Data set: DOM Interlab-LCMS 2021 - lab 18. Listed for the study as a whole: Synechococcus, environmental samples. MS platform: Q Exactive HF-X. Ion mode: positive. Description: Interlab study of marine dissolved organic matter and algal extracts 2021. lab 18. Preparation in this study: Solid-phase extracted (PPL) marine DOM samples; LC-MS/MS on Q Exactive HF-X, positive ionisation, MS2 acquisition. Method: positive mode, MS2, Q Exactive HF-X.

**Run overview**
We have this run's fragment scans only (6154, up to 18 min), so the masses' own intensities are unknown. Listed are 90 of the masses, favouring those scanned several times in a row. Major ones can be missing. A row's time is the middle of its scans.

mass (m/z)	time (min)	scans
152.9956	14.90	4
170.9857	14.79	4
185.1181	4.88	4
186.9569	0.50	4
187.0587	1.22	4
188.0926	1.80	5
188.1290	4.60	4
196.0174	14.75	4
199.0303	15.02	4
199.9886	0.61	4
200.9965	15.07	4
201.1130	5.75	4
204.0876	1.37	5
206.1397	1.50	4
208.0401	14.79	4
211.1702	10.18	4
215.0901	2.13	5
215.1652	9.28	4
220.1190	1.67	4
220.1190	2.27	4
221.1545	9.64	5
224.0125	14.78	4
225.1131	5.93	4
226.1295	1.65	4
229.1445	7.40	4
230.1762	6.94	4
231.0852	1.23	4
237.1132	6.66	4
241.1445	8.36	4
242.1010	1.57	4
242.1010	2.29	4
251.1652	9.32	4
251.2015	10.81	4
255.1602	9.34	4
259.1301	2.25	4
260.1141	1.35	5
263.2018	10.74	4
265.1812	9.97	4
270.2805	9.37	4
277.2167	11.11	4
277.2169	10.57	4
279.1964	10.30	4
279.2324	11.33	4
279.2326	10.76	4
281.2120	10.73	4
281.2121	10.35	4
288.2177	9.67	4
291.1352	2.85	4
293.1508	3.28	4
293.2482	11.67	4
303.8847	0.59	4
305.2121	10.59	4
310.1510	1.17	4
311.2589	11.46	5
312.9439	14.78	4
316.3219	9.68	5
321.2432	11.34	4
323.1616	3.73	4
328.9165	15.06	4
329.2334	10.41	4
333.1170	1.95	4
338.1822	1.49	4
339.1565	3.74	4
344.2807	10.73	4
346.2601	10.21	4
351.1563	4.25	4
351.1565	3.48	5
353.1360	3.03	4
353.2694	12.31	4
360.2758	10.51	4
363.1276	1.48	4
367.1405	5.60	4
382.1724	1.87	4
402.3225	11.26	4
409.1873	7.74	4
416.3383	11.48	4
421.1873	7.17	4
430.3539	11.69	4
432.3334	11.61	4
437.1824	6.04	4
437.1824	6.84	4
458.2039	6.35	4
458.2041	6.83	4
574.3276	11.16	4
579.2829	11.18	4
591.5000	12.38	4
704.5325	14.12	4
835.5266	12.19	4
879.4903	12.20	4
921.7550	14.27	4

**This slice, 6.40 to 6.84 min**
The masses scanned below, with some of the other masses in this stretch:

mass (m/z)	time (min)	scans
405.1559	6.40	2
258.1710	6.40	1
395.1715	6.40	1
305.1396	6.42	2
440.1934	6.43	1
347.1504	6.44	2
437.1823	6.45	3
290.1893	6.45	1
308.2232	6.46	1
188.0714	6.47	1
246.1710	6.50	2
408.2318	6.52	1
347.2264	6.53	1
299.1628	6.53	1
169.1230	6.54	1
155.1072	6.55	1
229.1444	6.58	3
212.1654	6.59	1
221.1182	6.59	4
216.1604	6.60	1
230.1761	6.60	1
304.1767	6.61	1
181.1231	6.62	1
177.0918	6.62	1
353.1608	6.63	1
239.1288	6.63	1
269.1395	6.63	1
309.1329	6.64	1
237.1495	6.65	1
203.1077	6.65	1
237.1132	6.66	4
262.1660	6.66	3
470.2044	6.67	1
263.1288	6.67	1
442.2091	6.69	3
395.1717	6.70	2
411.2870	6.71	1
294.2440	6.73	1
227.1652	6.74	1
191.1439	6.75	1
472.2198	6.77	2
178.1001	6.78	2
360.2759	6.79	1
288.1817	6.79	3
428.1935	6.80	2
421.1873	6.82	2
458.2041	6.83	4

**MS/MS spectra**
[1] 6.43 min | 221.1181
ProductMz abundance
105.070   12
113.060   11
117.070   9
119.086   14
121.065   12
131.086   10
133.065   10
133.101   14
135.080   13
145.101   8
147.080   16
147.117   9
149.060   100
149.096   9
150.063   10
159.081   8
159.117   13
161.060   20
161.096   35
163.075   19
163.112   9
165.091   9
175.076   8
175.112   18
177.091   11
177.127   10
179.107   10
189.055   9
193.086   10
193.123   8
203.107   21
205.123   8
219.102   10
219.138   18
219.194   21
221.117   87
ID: Ion formula C13H17O3+; adduct and structure open.
Assigned peaks: 221.117 C13H17O3+ precursor | 203.107 C13H15O2+ loss of H2O | 193.123 C12H17O2+ loss of CO | 193.086 C11H13O3+ loss of C2H4 | 179.107 C11H15O2+ loss of C2H2O | 177.127 C12H17O+ loss of CO2 | 177.091 C11H13O2+ loss of C2H4O | 175.112 C12H15O+ loss of CH2O2 | 175.076 C11H11O2+ loss of C2H6O | 165.091 C10H13O2+ loss of C3H4O | 163.112 C11H15O+ loss of C2H2O2 | 163.075 C10H11O2+ loss of C3H6O | 161.096 C11H13O+ loss of C2H4O2 | 161.060 C10H9O2+ loss of C3H8O | 159.117 C12H15+ loss of CH2O3 | 159.081 C11H11O+ loss of C2H6O2 | 149.096 C10H13O+ loss of C3H4O2 | 149.060 C9H9O2+ loss of C4H8O | 147.117 C11H15+ loss of C2H2O3 | 147.080 C10H11O+ loss of C3H6O2 | 145.101 C11H13+ loss of C2H4O3 | 135.080 C9H11O+ loss of C4H6O2 | 133.101 C10H13+ loss of C3H4O3 | 133.065 C9H9O+ loss of C4H8O2 | 131.086 C10H11+ loss of C3H6O3 | 121.065 C8H9O+ | 119.086 C9H11+ | 117.070 C9H9+ | 113.060 C6H9O2+ | 105.070 C8H9+

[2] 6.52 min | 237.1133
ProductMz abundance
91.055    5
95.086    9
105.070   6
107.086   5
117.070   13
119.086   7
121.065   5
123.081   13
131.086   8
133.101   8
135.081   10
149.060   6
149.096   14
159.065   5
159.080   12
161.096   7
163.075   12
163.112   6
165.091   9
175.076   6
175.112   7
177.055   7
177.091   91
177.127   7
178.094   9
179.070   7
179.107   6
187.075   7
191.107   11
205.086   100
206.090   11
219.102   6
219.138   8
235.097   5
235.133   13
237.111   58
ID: Ion formula C13H17O4+; adduct and structure open.
Assigned peaks: 237.111 C13H17O4+ precursor | 219.102 C13H15O3+ loss of H2O | 205.086 C12H13O3+ loss of CH4O | 191.107 C12H15O2+ loss of CH2O2 | 187.075 C12H11O2+ | 179.107 C11H15O2+ loss of C2H2O2 | 179.070 C10H11O3+ loss of C3H6O | 177.091 C11H13O2+ loss of C2H4O2 | 177.055 C10H9O3+ loss of C3H8O | 175.112 C12H15O+ loss of CH2O3 | 175.076 C11H11O2+ loss of C2H6O2 | 165.091 C10H13O2+ loss of C3H4O2 | 163.112 C11H15O+ loss of C2H2O3 | 163.075 C10H11O2+ loss of C3H6O2 | 161.096 C11H13O+ loss of C2H4O3 | 159.080 C11H11O+ loss of C2H6O3 | 159.065 C7H11O4+ loss of C6H6 | 149.096 C10H13O+ loss of C3H4O3 | 149.060 C9H9O2+ loss of C4H8O2 | 135.081 C9H11O+ | 133.101 C10H13+ | 131.086 C10H11+ | 123.081 C8H11O+ | 121.065 C8H9O+ | 119.086 C9H11+ | 117.070 C9H9+ | 107.086 C8H11+ | 105.070 C8H9+ | 95.086 C7H11+ | 91.055 C7H7+

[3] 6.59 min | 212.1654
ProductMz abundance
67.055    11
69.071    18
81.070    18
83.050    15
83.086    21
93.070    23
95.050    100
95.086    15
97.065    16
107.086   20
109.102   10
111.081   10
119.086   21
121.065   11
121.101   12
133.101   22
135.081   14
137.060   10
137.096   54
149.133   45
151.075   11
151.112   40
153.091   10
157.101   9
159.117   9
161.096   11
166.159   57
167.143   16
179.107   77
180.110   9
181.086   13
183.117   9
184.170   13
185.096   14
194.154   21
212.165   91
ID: Ion formula C12H22NO2+; adduct and structure open.
Assigned peaks: 212.165 C12H22NO2+ precursor | 194.154 C12H20NO+ loss of H2O | 184.170 C11H22NO+ loss of CO | 167.143 C11H19O+ loss of CH3NO | 166.159 C11H20N+ loss of CH2O2 | 159.117 C12H15+ loss of 2 H2O + NH3 | 153.091 C9H13O2+ loss of C3H9N | 151.112 C10H15O+ loss of C2H7NO | 149.133 C11H17+ loss of CH5NO2 | 137.096 C9H13O+ loss of C3H9NO | 135.081 C9H11O+ | 133.101 C10H13+ | 119.086 C9H11+ | 111.081 C7H11O+ | 109.102 C8H13+ | 107.086 C8H11+ | 97.065 C6H9O+ | 95.086 C7H11+ | 95.050 C6H7O+ | 93.070 C7H9+ | 83.086 C6H11+ | 83.050 C5H7O+ | 81.070 C6H9+ | 69.071 C5H9+ | 67.055 C5H7+

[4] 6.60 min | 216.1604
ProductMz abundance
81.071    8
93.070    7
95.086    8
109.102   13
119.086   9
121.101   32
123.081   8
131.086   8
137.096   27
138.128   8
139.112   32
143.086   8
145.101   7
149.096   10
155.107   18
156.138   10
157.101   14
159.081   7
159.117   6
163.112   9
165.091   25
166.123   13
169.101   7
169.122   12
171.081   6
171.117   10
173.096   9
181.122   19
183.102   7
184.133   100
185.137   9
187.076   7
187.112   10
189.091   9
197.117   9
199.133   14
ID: Ion formula C11H22NO3+; adduct and structure open.
Assigned peaks: 199.133 C11H19O3+ loss of NH3 | 184.133 C10H18NO2+ loss of CH4O | 181.122 C11H17O2+ loss of H2O + NH3 | 169.122 C10H17O2+ loss of CH5NO | 166.123 C10H16NO+ | 163.112 C11H15O+ loss of 2 H2O + NH3 | 156.138 C9H18NO+ loss of C2H4O2 | 155.107 C9H15O2+ loss of C2H7NO | 149.096 C10H13O+ | 145.101 C11H13+ | 139.112 C9H15O+ loss of C2H7NO2 | 137.096 C9H13O+ | 131.086 C10H11+ | 123.081 C8H11O+ | 119.086 C9H11+ | 109.102 C8H13+ | 95.086 C7H11+ | 93.070 C7H9+ | 81.071 C6H9+

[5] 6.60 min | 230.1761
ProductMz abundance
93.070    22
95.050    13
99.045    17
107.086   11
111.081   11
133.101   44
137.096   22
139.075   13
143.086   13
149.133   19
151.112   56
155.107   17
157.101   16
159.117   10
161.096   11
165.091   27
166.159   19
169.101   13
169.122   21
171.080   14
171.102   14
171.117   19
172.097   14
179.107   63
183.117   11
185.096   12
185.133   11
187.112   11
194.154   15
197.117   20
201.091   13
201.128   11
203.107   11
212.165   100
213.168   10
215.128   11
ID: Ion formula C12H24NO3+; adduct and structure open.
Assigned peaks: 212.165 C12H22NO2+ loss of H2O | 194.154 C12H20NO+ loss of 2 H2O | 172.097 C8H14NO3+ loss of C4H10 | 171.102 C9H15O3+ loss of C3H9N | 169.122 C10H17O2+ loss of C2H7NO | 166.159 C11H20N+ loss of CH2O2 + H2O | 159.117 C12H15+ | 155.107 C9H15O2+ loss of C3H9NO | 151.112 C10H15O+ | 149.133 C11H17+ | 137.096 C9H13O+ | 133.101 C10H13+ | 111.081 C7H11O+ | 107.086 C8H11+ | 99.045 C5H7O2+ | 95.050 C6H7O+ | 93.070 C7H9+

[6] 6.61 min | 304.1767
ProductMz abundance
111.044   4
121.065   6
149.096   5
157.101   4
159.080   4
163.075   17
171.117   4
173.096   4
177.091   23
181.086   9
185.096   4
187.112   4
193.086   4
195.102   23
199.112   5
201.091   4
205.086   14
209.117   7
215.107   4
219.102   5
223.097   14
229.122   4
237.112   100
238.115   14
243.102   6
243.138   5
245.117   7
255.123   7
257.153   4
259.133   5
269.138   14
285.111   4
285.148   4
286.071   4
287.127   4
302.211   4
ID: Likely formula C14H22O6 ([M+NH4]+, ion C14H26NO6+).
Assigned peaks: 269.138 C14H21O5+ loss of H2O + NH3 | 255.123 C13H19O5+ | 237.112 C13H17O4+ | 223.097 C12H15O4+ | 219.102 C13H15O3+ | 209.117 C12H17O3+ | 205.086 C12H13O3+ | 201.091 C13H13O2+ | 195.102 C11H15O3+ | 185.096 C13H13O+ | 177.091 C11H13O2+ | 171.117 C13H15+ | 163.075 C10H11O2+ | 149.096 C10H13O+ | 121.065 C8H9O+

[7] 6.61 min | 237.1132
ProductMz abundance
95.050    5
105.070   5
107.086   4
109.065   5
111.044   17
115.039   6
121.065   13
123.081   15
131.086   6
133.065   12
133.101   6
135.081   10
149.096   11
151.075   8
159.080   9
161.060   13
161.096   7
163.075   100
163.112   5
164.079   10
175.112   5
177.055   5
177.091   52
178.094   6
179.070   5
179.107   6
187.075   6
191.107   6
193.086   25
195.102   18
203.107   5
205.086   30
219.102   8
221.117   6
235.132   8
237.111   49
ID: Ion formula C13H17O4+; adduct and structure open.
Assigned peaks: 237.111 C13H17O4+ precursor | 219.102 C13H15O3+ loss of H2O | 205.086 C12H13O3+ loss of CH4O | 195.102 C11H15O3+ loss of C2H2O | 193.086 C11H13O3+ loss of C2H4O | 191.107 C12H15O2+ loss of CH2O2 | 187.075 C12H11O2+ | 179.107 C11H15O2+ loss of C2H2O2 | 179.070 C10H11O3+ loss of C3H6O | 177.091 C11H13O2+ loss of C2H4O2 | 177.055 C10H9O3+ loss of C3H8O | 175.112 C12H15O+ loss of CH2O3 | 163.112 C11H15O+ loss of C2H2O3 | 163.075 C10H11O2+ loss of C3H6O2 | 161.096 C11H13O+ loss of C2H4O3 | 161.060 C10H9O2+ loss of C3H8O2 | 159.080 C11H11O+ loss of C2H6O3 | 151.075 C9H11O2+ loss of C4H6O2 | 149.096 C10H13O+ loss of C3H4O3 | 135.081 C9H11O+ | 133.101 C10H13+ | 133.065 C9H9O+ | 131.086 C10H11+ | 123.081 C8H11O+ | 121.065 C8H9O+ | 115.039 C5H7O3+ | 111.044 C6H7O2+ | 109.065 C7H9O+ | 107.086 C8H11+ | 105.070 C8H9+ | 95.050 C6H7O+

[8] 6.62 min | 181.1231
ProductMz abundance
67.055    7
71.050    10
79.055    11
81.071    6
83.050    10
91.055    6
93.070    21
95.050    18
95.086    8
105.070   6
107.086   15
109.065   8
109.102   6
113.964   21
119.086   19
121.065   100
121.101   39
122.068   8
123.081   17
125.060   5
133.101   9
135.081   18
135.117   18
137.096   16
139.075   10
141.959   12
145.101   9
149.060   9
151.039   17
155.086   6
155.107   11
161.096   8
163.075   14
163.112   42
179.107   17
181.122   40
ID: Ion formula C11H17O2+; adduct and structure open.
Assigned peaks: 181.122 C11H17O2+ precursor | 163.112 C11H15O+ loss of H2O | 155.107 C9H15O2+ loss of C2H2 | 145.101 C11H13+ loss of 2 H2O | 139.075 C8H11O2+ loss of C3H6 | 137.096 C9H13O+ loss of C2H4O | 135.117 C10H15+ loss of CH2O2 | 135.081 C9H11O+ loss of C2H6O | 133.101 C10H13+ loss of CH4O2 | 125.060 C7H9O2+ loss of C4H8 | 123.081 C8H11O+ loss of C3H6O | 121.065 C8H9O+ loss of C3H8O | 119.086 C9H11+ loss of C2H6O2 | 109.102 C8H13+ loss of C3H4O2 | 109.065 C7H9O+ loss of C4H8O | 107.086 C8H11+ loss of C3H6O2 | 105.070 C8H9+ loss of C3H8O2 | 95.086 C7H11+ loss of C4H6O2 | 95.050 C6H7O+ loss of C5H10O | 93.070 C7H9+ loss of C4H8O2 | 91.055 C7H7+ loss of C4H10O2 | 83.050 C5H7O+ loss of C6H10O | 81.071 C6H9+ | 79.055 C6H7+ | 71.050 C4H7O+ | 67.055 C5H7+

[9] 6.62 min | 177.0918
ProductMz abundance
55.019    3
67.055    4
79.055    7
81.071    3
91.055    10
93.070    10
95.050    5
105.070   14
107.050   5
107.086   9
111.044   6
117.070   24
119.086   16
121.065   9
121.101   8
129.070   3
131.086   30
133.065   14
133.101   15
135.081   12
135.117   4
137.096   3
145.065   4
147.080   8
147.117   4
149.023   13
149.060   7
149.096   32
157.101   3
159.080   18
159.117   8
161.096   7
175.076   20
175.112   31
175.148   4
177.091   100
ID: Ion formula C11H13O2+; adduct and structure open.
Assigned peaks: 177.091 C11H13O2+ precursor | 159.080 C11H11O+ loss of H2O | 149.096 C10H13O+ loss of CO | 149.060 C9H9O2+ loss of C2H4 | 147.080 C10H11O+ loss of CH2O | 145.065 C10H9O+ loss of CH4O | 135.081 C9H11O+ loss of C2H2O | 133.101 C10H13+ loss of CO2 | 133.065 C9H9O+ loss of C2H4O | 131.086 C10H11+ loss of CH2O2 | 129.070 C10H9+ loss of CH4O2 | 121.065 C8H9O+ loss of C3H4O | 119.086 C9H11+ loss of C2H2O2 | 117.070 C9H9+ loss of C2H4O2 | 111.044 C6H7O2+ loss of C5H6 | 107.086 C8H11+ loss of C3H2O2 | 107.050 C7H7O+ loss of C4H6O | 105.070 C8H9+ loss of C3H4O2 | 95.050 C6H7O+ loss of C5H6O | 93.070 C7H9+ loss of C4H4O2 | 91.055 C7H7+ loss of C4H6O2 | 81.071 C6H9+ loss of C5H4O2 | 79.055 C6H7+ loss of C5H6O2 | 67.055 C5H7+ | 55.019 C3H3O+

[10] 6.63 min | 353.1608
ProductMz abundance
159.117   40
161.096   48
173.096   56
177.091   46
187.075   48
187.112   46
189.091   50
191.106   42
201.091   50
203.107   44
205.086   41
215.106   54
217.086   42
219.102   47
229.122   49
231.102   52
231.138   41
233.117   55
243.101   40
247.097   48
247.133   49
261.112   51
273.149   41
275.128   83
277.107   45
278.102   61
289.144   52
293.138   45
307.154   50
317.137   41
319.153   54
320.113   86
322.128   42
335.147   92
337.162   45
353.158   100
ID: Likely formula C18H24O7 ([M+H]+, ion C18H25O7+).
Assigned peaks: 353.158 C18H25O7+ precursor | 317.137 C18H21O5+ loss of 2 H2O | 307.154 C17H23O5+ loss of CH2O2 | 293.138 C16H21O5+ loss of C2H4O2 | 289.144 C17H21O4+ loss of CH2O2 + H2O | 277.107 C15H17O5+ loss of C3H8O2 | 275.128 C16H19O4+ loss of C2H6O3 | 273.149 C17H21O3+ loss of CH4O4 | 261.112 C15H17O4+ loss of C3H8O3 | 247.133 C15H19O3+ | 247.097 C14H15O4+ | 243.101 C15H15O3+ | 233.117 C14H17O3+ | 231.138 C15H19O2+ | 231.102 C14H15O3+ | 229.122 C15H17O2+ | 219.102 C13H15O3+ | 217.086 C13H13O3+ | 215.106 C14H15O2+ | 205.086 C12H13O3+ | 203.107 C13H15O2+ | 201.091 C13H13O2+ | 191.106 C12H15O2+ | 189.091 C12H13O2+ | 187.112 C13H15O+ | 187.075 C12H11O2+ | 177.091 C11H13O2+ | 173.096 C12H13O+ | 161.096 C11H13O+ | 159.117 C12H15+

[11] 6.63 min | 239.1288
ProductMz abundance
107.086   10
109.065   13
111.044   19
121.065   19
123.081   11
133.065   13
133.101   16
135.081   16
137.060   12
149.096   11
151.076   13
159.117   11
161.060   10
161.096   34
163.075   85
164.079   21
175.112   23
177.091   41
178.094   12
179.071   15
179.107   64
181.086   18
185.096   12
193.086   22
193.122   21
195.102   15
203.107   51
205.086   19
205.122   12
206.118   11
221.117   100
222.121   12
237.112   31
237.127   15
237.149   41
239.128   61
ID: Ion formula C13H19O4+; adduct and structure open.
Assigned peaks: 239.128 C13H19O4+ precursor | 221.117 C13H17O3+ loss of H2O | 205.086 C12H13O3+ | 203.107 C13H15O2+ loss of 2 H2O | 195.102 C11H15O3+ loss of C2H4O | 193.122 C12H17O2+ loss of CH2O2 | 193.086 C11H13O3+ loss of C2H6O | 185.096 C13H13O+ loss of 3 H2O | 181.086 C10H13O3+ loss of C3H6O | 179.107 C11H15O2+ loss of C2H4O2 | 179.071 C10H11O3+ loss of C3H8O | 177.091 C11H13O2+ loss of C2H6O2 | 175.112 C12H15O+ loss of CH2O2 + H2O | 163.075 C10H11O2+ loss of C3H8O2 | 161.096 C11H13O+ loss of C2H6O3 | 161.060 C10H9O2+ | 159.117 C12H15+ loss of CH4O4 | 151.076 C9H11O2+ loss of C4H8O2 | 149.096 C10H13O+ loss of C3H6O3 | 137.060 C8H9O2+ | 135.081 C9H11O+ | 133.101 C10H13+ | 133.065 C9H9O+ | 123.081 C8H11O+ | 121.065 C8H9O+ | 111.044 C6H7O2+ | 109.065 C7H9O+ | 107.086 C8H11+

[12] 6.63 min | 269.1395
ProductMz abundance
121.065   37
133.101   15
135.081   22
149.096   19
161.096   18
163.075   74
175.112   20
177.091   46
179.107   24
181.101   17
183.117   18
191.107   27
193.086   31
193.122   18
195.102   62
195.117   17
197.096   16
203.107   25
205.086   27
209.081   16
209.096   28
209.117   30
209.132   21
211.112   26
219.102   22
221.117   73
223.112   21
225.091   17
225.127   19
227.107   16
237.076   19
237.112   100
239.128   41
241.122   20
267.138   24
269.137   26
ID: Ion formula C14H21O5+; adduct and structure open.
Assigned peaks: 269.137 C14H21O5+ precursor | 239.128 C13H19O4+ loss of CH2O | 237.112 C13H17O4+ loss of CH4O | 221.117 C13H17O3+ loss of CH4O2 | 219.102 C13H15O3+ | 209.117 C12H17O3+ loss of C2H4O2 | 209.081 C11H13O4+ loss of C3H8O | 205.086 C12H13O3+ | 203.107 C13H15O2+ | 197.096 C14H13O+ | 195.102 C11H15O3+ loss of C3H6O2 | 193.122 C12H17O2+ loss of C2H4O3 | 193.086 C11H13O3+ loss of C3H8O2 | 191.107 C12H15O2+ loss of C2H6O3 | 179.107 C11H15O2+ loss of C3H6O3 | 177.091 C11H13O2+ loss of C3H8O3 | 175.112 C12H15O+ loss of C2H6O4 | 163.075 C10H11O2+ | 161.096 C11H13O+ | 149.096 C10H13O+ | 135.081 C9H11O+ | 133.101 C10H13+ | 121.065 C8H9O+

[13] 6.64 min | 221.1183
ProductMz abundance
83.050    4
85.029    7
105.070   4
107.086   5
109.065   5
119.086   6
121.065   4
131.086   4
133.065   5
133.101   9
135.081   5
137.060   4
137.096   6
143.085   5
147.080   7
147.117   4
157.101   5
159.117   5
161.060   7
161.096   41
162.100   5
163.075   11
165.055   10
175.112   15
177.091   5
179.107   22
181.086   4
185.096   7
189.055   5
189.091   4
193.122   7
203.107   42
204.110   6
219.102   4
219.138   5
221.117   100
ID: Ion formula C13H17O3+; adduct and structure open.
Assigned peaks: 221.117 C13H17O3+ precursor | 203.107 C13H15O2+ loss of H2O | 193.122 C12H17O2+ loss of CO | 189.091 C12H13O2+ loss of CH4O | 185.096 C13H13O+ loss of 2 H2O | 181.086 C10H13O3+ loss of C3H4 | 179.107 C11H15O2+ loss of C2H2O | 177.091 C11H13O2+ loss of C2H4O | 175.112 C12H15O+ loss of CH2O2 | 165.055 C9H9O3+ loss of C4H8 | 163.075 C10H11O2+ loss of C3H6O | 161.096 C11H13O+ loss of C2H4O2 | 161.060 C10H9O2+ loss of C3H8O | 159.117 C12H15+ loss of CH2O3 | 157.101 C12H13+ loss of CH2O2 + H2O | 147.117 C11H15+ loss of C2H2O3 | 147.080 C10H11O+ loss of C3H6O2 | 143.085 C11H11+ loss of C2H6O3 | 137.096 C9H13O+ loss of C4H4O2 | 137.060 C8H9O2+ loss of C5H8O | 135.081 C9H11O+ loss of C4H6O2 | 133.101 C10H13+ loss of C3H4O3 | 133.065 C9H9O+ loss of C4H8O2 | 131.086 C10H11+ loss of C3H6O3 | 121.065 C8H9O+ | 119.086 C9H11+ | 109.065 C7H9O+ | 107.086 C8H11+ | 105.070 C8H9+ | 85.029 C4H5O2+ | 83.050 C5H7O+

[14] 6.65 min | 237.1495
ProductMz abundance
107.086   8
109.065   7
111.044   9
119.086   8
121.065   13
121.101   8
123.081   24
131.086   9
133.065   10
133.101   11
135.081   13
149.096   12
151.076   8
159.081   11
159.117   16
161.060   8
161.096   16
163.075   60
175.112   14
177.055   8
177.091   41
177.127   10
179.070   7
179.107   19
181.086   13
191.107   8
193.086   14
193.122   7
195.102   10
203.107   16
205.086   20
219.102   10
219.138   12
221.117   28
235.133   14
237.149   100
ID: Ion formula C14H21O3+; adduct and structure open.
Assigned peaks: 237.149 C14H21O3+ precursor | 221.117 C13H17O3+ loss of CH4 | 219.138 C14H19O2+ loss of H2O | 203.107 C13H15O2+ | 195.102 C11H15O3+ loss of C3H6 | 193.122 C12H17O2+ loss of C2H4O | 193.086 C11H13O3+ loss of C3H8 | 191.107 C12H15O2+ loss of C2H6O | 181.086 C10H13O3+ loss of C4H8 | 179.107 C11H15O2+ loss of C3H6O | 179.070 C10H11O3+ loss of C4H10 | 177.127 C12H17O+ loss of C2H4O2 | 177.091 C11H13O2+ loss of C3H8O | 175.112 C12H15O+ loss of C2H6O2 | 163.075 C10H11O2+ loss of C4H10O | 161.096 C11H13O+ loss of C3H8O2 | 159.117 C12H15+ loss of C2H6O3 | 159.081 C11H11O+ | 151.076 C9H11O2+ loss of C5H10O | 149.096 C10H13O+ loss of C4H8O2 | 135.081 C9H11O+ | 133.101 C10H13+ | 133.065 C9H9O+ | 131.086 C10H11+ | 123.081 C8H11O+ | 121.065 C8H9O+ | 119.086 C9H11+ | 111.044 C6H7O2+ | 109.065 C7H9O+ | 107.086 C8H11+

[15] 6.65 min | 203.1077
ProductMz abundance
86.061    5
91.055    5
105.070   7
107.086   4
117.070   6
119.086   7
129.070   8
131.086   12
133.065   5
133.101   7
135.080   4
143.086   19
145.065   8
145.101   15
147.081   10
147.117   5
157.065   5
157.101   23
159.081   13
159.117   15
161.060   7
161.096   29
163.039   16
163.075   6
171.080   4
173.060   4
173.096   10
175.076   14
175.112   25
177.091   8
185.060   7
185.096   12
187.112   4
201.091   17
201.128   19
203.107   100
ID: Ion formula C13H15O2+; adduct and structure open.
Assigned peaks: 203.107 C13H15O2+ precursor | 185.096 C13H13O+ loss of H2O | 177.091 C11H13O2+ loss of C2H2 | 175.112 C12H15O+ loss of CO | 175.076 C11H11O2+ loss of C2H4 | 173.096 C12H13O+ loss of CH2O | 173.060 C11H9O2+ loss of C2H6 | 171.080 C12H11O+ loss of CH4O | 163.075 C10H11O2+ loss of C3H4 | 161.096 C11H13O+ loss of C2H2O | 161.060 C10H9O2+ loss of C3H6 | 159.117 C12H15+ loss of CO2 | 159.081 C11H11O+ loss of C2H4O | 157.101 C12H13+ loss of CH2O2 | 157.065 C11H9O+ loss of C2H6O | 147.117 C11H15+ loss of C2O2 | 147.081 C10H11O+ loss of C3H4O | 145.101 C11H13+ loss of C2H2O2 | 145.065 C10H9O+ loss of C3H6O | 143.086 C11H11+ loss of C2H4O2 | 135.080 C9H11O+ loss of C4H4O | 133.101 C10H13+ loss of C3H2O2 | 133.065 C9H9O+ loss of C4H6O | 131.086 C10H11+ loss of C3H4O2 | 129.070 C10H9+ loss of C3H6O2 | 119.086 C9H11+ loss of C4H4O2 | 117.070 C9H9+ loss of C4H6O2 | 107.086 C8H11+ loss of C5H4O2 | 105.070 C8H9+ loss of C5H6O2 | 91.055 C7H7+

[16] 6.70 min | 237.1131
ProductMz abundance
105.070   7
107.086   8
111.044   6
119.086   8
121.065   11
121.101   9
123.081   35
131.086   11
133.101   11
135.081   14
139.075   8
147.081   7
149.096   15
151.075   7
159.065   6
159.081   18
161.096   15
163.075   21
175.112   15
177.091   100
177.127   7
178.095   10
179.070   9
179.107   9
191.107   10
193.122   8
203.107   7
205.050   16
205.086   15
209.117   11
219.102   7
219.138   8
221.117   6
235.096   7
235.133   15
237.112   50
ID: Ion formula C13H17O4+; adduct and structure open.
Assigned peaks: 237.112 C13H17O4+ precursor | 219.102 C13H15O3+ loss of H2O | 209.117 C12H17O3+ loss of CO | 205.086 C12H13O3+ loss of CH4O | 193.122 C12H17O2+ loss of CO2 | 191.107 C12H15O2+ loss of CH2O2 | 179.107 C11H15O2+ loss of C2H2O2 | 179.070 C10H11O3+ loss of C3H6O | 177.091 C11H13O2+ loss of C2H4O2 | 175.112 C12H15O+ loss of CH2O3 | 163.075 C10H11O2+ loss of C3H6O2 | 161.096 C11H13O+ loss of C2H4O3 | 159.081 C11H11O+ loss of C2H6O3 | 159.065 C7H11O4+ loss of C6H6 | 151.075 C9H11O2+ loss of C4H6O2 | 149.096 C10H13O+ loss of C3H4O3 | 147.081 C10H11O+ loss of C3H6O3 | 139.075 C8H11O2+ loss of C5H6O2 | 135.081 C9H11O+ | 133.101 C10H13+ | 131.086 C10H11+ | 123.081 C8H11O+ | 121.065 C8H9O+ | 119.086 C9H11+ | 111.044 C6H7O2+ | 107.086 C8H11+ | 105.070 C8H9+

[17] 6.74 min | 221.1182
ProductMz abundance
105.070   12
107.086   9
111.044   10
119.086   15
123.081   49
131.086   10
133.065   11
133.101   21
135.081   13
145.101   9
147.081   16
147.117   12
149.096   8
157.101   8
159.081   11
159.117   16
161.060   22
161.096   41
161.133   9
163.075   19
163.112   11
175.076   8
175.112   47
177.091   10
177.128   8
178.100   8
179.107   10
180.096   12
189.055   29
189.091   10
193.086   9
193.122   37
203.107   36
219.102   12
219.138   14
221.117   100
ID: Ion formula C13H17O3+; adduct and structure open.
Assigned peaks: 221.117 C13H17O3+ precursor | 203.107 C13H15O2+ loss of H2O | 193.122 C12H17O2+ loss of CO | 193.086 C11H13O3+ loss of C2H4 | 189.091 C12H13O2+ loss of CH4O | 179.107 C11H15O2+ loss of C2H2O | 178.100 C11H14O2+• | 177.128 C12H17O+ loss of CO2 | 177.091 C11H13O2+ loss of C2H4O | 175.112 C12H15O+ loss of CH2O2 | 175.076 C11H11O2+ loss of C2H6O | 163.112 C11H15O+ loss of C2H2O2 | 163.075 C10H11O2+ loss of C3H6O | 161.096 C11H13O+ loss of C2H4O2 | 161.060 C10H9O2+ loss of C3H8O | 159.117 C12H15+ loss of CH2O3 | 159.081 C11H11O+ loss of C2H6O2 | 157.101 C12H13+ loss of CH2O2 + H2O | 149.096 C10H13O+ loss of C3H4O2 | 147.117 C11H15+ loss of C2H2O3 | 147.081 C10H11O+ loss of C3H6O2 | 145.101 C11H13+ loss of C2H4O3 | 135.081 C9H11O+ loss of C4H6O2 | 133.101 C10H13+ loss of C3H4O3 | 133.065 C9H9O+ loss of C4H8O2 | 131.086 C10H11+ loss of C3H6O3 | 123.081 C8H11O+ loss of C5H6O2 | 119.086 C9H11+ | 111.044 C6H7O2+ | 107.086 C8H11+ | 105.070 C8H9+

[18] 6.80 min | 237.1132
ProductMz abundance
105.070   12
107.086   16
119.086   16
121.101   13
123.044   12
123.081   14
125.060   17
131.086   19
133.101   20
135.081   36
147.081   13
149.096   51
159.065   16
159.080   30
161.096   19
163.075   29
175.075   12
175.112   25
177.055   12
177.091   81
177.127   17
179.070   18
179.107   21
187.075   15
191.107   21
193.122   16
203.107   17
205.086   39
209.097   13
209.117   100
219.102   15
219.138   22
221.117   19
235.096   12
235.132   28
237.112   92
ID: Ion formula C13H17O4+; adduct and structure open.
Assigned peaks: 237.112 C13H17O4+ precursor | 219.102 C13H15O3+ loss of H2O | 209.117 C12H17O3+ loss of CO | 205.086 C12H13O3+ loss of CH4O | 193.122 C12H17O2+ loss of CO2 | 191.107 C12H15O2+ loss of CH2O2 | 187.075 C12H11O2+ | 179.107 C11H15O2+ loss of C2H2O2 | 179.070 C10H11O3+ loss of C3H6O | 177.091 C11H13O2+ loss of C2H4O2 | 177.055 C10H9O3+ loss of C3H8O | 175.112 C12H15O+ loss of CH2O3 | 175.075 C11H11O2+ loss of C2H6O2 | 163.075 C10H11O2+ loss of C3H6O2 | 161.096 C11H13O+ loss of C2H4O3 | 159.080 C11H11O+ loss of C2H6O3 | 159.065 C7H11O4+ loss of C6H6 | 149.096 C10H13O+ loss of C3H4O3 | 147.081 C10H11O+ loss of C3H6O3 | 135.081 C9H11O+ | 133.101 C10H13+ | 131.086 C10H11+ | 125.060 C7H9O2+ | 123.081 C8H11O+ | 123.044 C7H7O2+ | 119.086 C9H11+ | 107.086 C8H11+ | 105.070 C8H9+

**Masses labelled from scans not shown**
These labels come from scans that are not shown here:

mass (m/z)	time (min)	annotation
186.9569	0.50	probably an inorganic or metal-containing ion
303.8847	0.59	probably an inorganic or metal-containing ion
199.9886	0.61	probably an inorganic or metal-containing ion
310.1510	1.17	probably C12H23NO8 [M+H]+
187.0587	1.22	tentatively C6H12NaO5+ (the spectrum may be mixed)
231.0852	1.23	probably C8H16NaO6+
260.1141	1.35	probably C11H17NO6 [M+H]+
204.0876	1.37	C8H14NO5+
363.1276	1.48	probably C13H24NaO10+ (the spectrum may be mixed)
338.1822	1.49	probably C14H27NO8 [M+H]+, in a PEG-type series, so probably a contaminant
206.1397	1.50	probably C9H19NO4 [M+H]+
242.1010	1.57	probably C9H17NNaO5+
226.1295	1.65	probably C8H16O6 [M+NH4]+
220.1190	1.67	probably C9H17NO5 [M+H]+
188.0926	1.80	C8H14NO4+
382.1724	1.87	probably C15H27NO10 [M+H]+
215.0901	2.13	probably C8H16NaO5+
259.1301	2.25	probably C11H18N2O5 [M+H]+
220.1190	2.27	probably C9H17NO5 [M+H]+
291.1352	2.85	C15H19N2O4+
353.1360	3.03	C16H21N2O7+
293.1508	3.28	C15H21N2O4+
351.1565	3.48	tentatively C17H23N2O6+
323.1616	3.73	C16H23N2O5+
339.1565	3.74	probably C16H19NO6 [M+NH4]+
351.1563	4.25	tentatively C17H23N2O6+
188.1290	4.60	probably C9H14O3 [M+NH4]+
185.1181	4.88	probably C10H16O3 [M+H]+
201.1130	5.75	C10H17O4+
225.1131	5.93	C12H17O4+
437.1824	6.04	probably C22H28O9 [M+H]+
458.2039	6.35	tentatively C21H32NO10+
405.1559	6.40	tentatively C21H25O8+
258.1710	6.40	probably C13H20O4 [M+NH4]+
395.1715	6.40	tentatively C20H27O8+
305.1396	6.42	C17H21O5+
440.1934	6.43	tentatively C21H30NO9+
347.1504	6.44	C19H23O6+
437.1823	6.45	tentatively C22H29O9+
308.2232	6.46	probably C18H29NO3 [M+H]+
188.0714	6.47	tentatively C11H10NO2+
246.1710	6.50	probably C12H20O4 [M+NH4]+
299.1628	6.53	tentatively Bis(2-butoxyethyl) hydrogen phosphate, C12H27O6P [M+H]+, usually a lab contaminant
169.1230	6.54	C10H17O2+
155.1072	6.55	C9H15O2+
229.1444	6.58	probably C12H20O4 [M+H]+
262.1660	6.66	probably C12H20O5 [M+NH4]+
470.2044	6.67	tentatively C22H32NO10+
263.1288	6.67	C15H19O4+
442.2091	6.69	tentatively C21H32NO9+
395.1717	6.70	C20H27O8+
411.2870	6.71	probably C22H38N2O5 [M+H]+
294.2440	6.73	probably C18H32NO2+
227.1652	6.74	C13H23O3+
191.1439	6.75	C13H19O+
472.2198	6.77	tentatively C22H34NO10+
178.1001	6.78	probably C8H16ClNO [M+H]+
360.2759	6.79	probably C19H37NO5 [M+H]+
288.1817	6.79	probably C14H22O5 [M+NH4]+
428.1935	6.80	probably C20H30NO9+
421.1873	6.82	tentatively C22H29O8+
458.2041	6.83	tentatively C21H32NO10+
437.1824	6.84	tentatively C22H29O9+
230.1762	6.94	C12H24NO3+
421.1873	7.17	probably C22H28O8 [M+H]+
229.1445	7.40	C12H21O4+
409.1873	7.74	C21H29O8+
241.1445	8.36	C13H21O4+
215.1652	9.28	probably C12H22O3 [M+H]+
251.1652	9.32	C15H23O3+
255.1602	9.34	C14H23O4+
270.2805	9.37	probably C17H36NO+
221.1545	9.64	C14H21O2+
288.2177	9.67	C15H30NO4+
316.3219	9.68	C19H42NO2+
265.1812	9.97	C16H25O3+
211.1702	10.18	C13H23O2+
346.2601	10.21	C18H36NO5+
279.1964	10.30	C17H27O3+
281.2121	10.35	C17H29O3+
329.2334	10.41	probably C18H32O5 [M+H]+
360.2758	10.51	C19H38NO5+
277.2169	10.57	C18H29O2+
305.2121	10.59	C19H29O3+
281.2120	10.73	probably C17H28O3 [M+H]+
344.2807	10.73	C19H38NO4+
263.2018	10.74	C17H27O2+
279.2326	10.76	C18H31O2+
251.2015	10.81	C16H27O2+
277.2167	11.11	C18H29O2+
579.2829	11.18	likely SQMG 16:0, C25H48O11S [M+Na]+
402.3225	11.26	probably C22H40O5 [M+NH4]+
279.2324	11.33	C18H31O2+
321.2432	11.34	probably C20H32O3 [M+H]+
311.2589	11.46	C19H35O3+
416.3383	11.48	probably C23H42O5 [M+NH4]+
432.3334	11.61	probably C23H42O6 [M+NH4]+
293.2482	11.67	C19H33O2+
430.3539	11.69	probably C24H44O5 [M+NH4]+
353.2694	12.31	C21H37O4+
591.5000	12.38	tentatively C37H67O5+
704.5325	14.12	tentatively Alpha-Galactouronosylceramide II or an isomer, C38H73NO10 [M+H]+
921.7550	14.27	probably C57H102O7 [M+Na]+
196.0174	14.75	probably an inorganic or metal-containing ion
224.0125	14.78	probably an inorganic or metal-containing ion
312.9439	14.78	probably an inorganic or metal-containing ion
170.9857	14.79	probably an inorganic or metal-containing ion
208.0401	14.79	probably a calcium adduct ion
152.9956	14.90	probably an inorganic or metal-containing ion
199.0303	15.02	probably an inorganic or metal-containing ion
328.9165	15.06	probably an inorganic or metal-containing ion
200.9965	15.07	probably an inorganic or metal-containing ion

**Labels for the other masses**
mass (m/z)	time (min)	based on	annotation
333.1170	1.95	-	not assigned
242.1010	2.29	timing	probably [M+Na]+ of the molecule that gives 220.1190 (C9H17NO5)
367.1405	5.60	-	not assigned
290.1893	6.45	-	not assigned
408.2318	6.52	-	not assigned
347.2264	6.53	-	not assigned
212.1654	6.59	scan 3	C12H22NO2+
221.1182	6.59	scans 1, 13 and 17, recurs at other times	C13H17O3+ (perhaps background, or a peak's tail)
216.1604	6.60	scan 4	C11H22NO3+
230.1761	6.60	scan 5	C12H24NO3+
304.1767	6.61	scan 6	probably C14H22O6 [M+NH4]+
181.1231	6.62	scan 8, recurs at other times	C11H17O2+ (perhaps background, or a peak's tail)
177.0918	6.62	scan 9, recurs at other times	C11H13O2+ (perhaps background, or a peak's tail)
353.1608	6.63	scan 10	probably C18H24O7 [M+H]+
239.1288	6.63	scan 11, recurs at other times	C13H19O4+ (perhaps background, or a peak's tail)
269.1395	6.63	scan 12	C14H21O5+
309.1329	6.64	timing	probably [M+Na]+ of the molecule that gives 304.1767 (C14H22O6)
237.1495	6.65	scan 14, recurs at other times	C14H21O3+ (perhaps background, or a peak's tail)
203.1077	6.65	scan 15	C13H15O2+
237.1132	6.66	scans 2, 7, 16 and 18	C13H17O4+
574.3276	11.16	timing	probably [M+NH4]+ of the molecule that gives 579.2829 (likely SQMG 16:0)
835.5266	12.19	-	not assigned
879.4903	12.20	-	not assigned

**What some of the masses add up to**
- At 2.27 min, 2 masses probably come from one molecule, C9H17NO5: 220.1190 [M+H]+ and 242.1010 [M+Na]+.
- At 6.61 min, 2 masses probably come from one molecule, C14H22O6: 304.1767 [M+NH4]+ and 309.1329 [M+Na]+.
- At 11.18 min, 2 masses probably come from one molecule, likely SQMG 16:0 (C25H48O11S): 579.2829 [M+Na]+ and 574.3276 [M+NH4]+.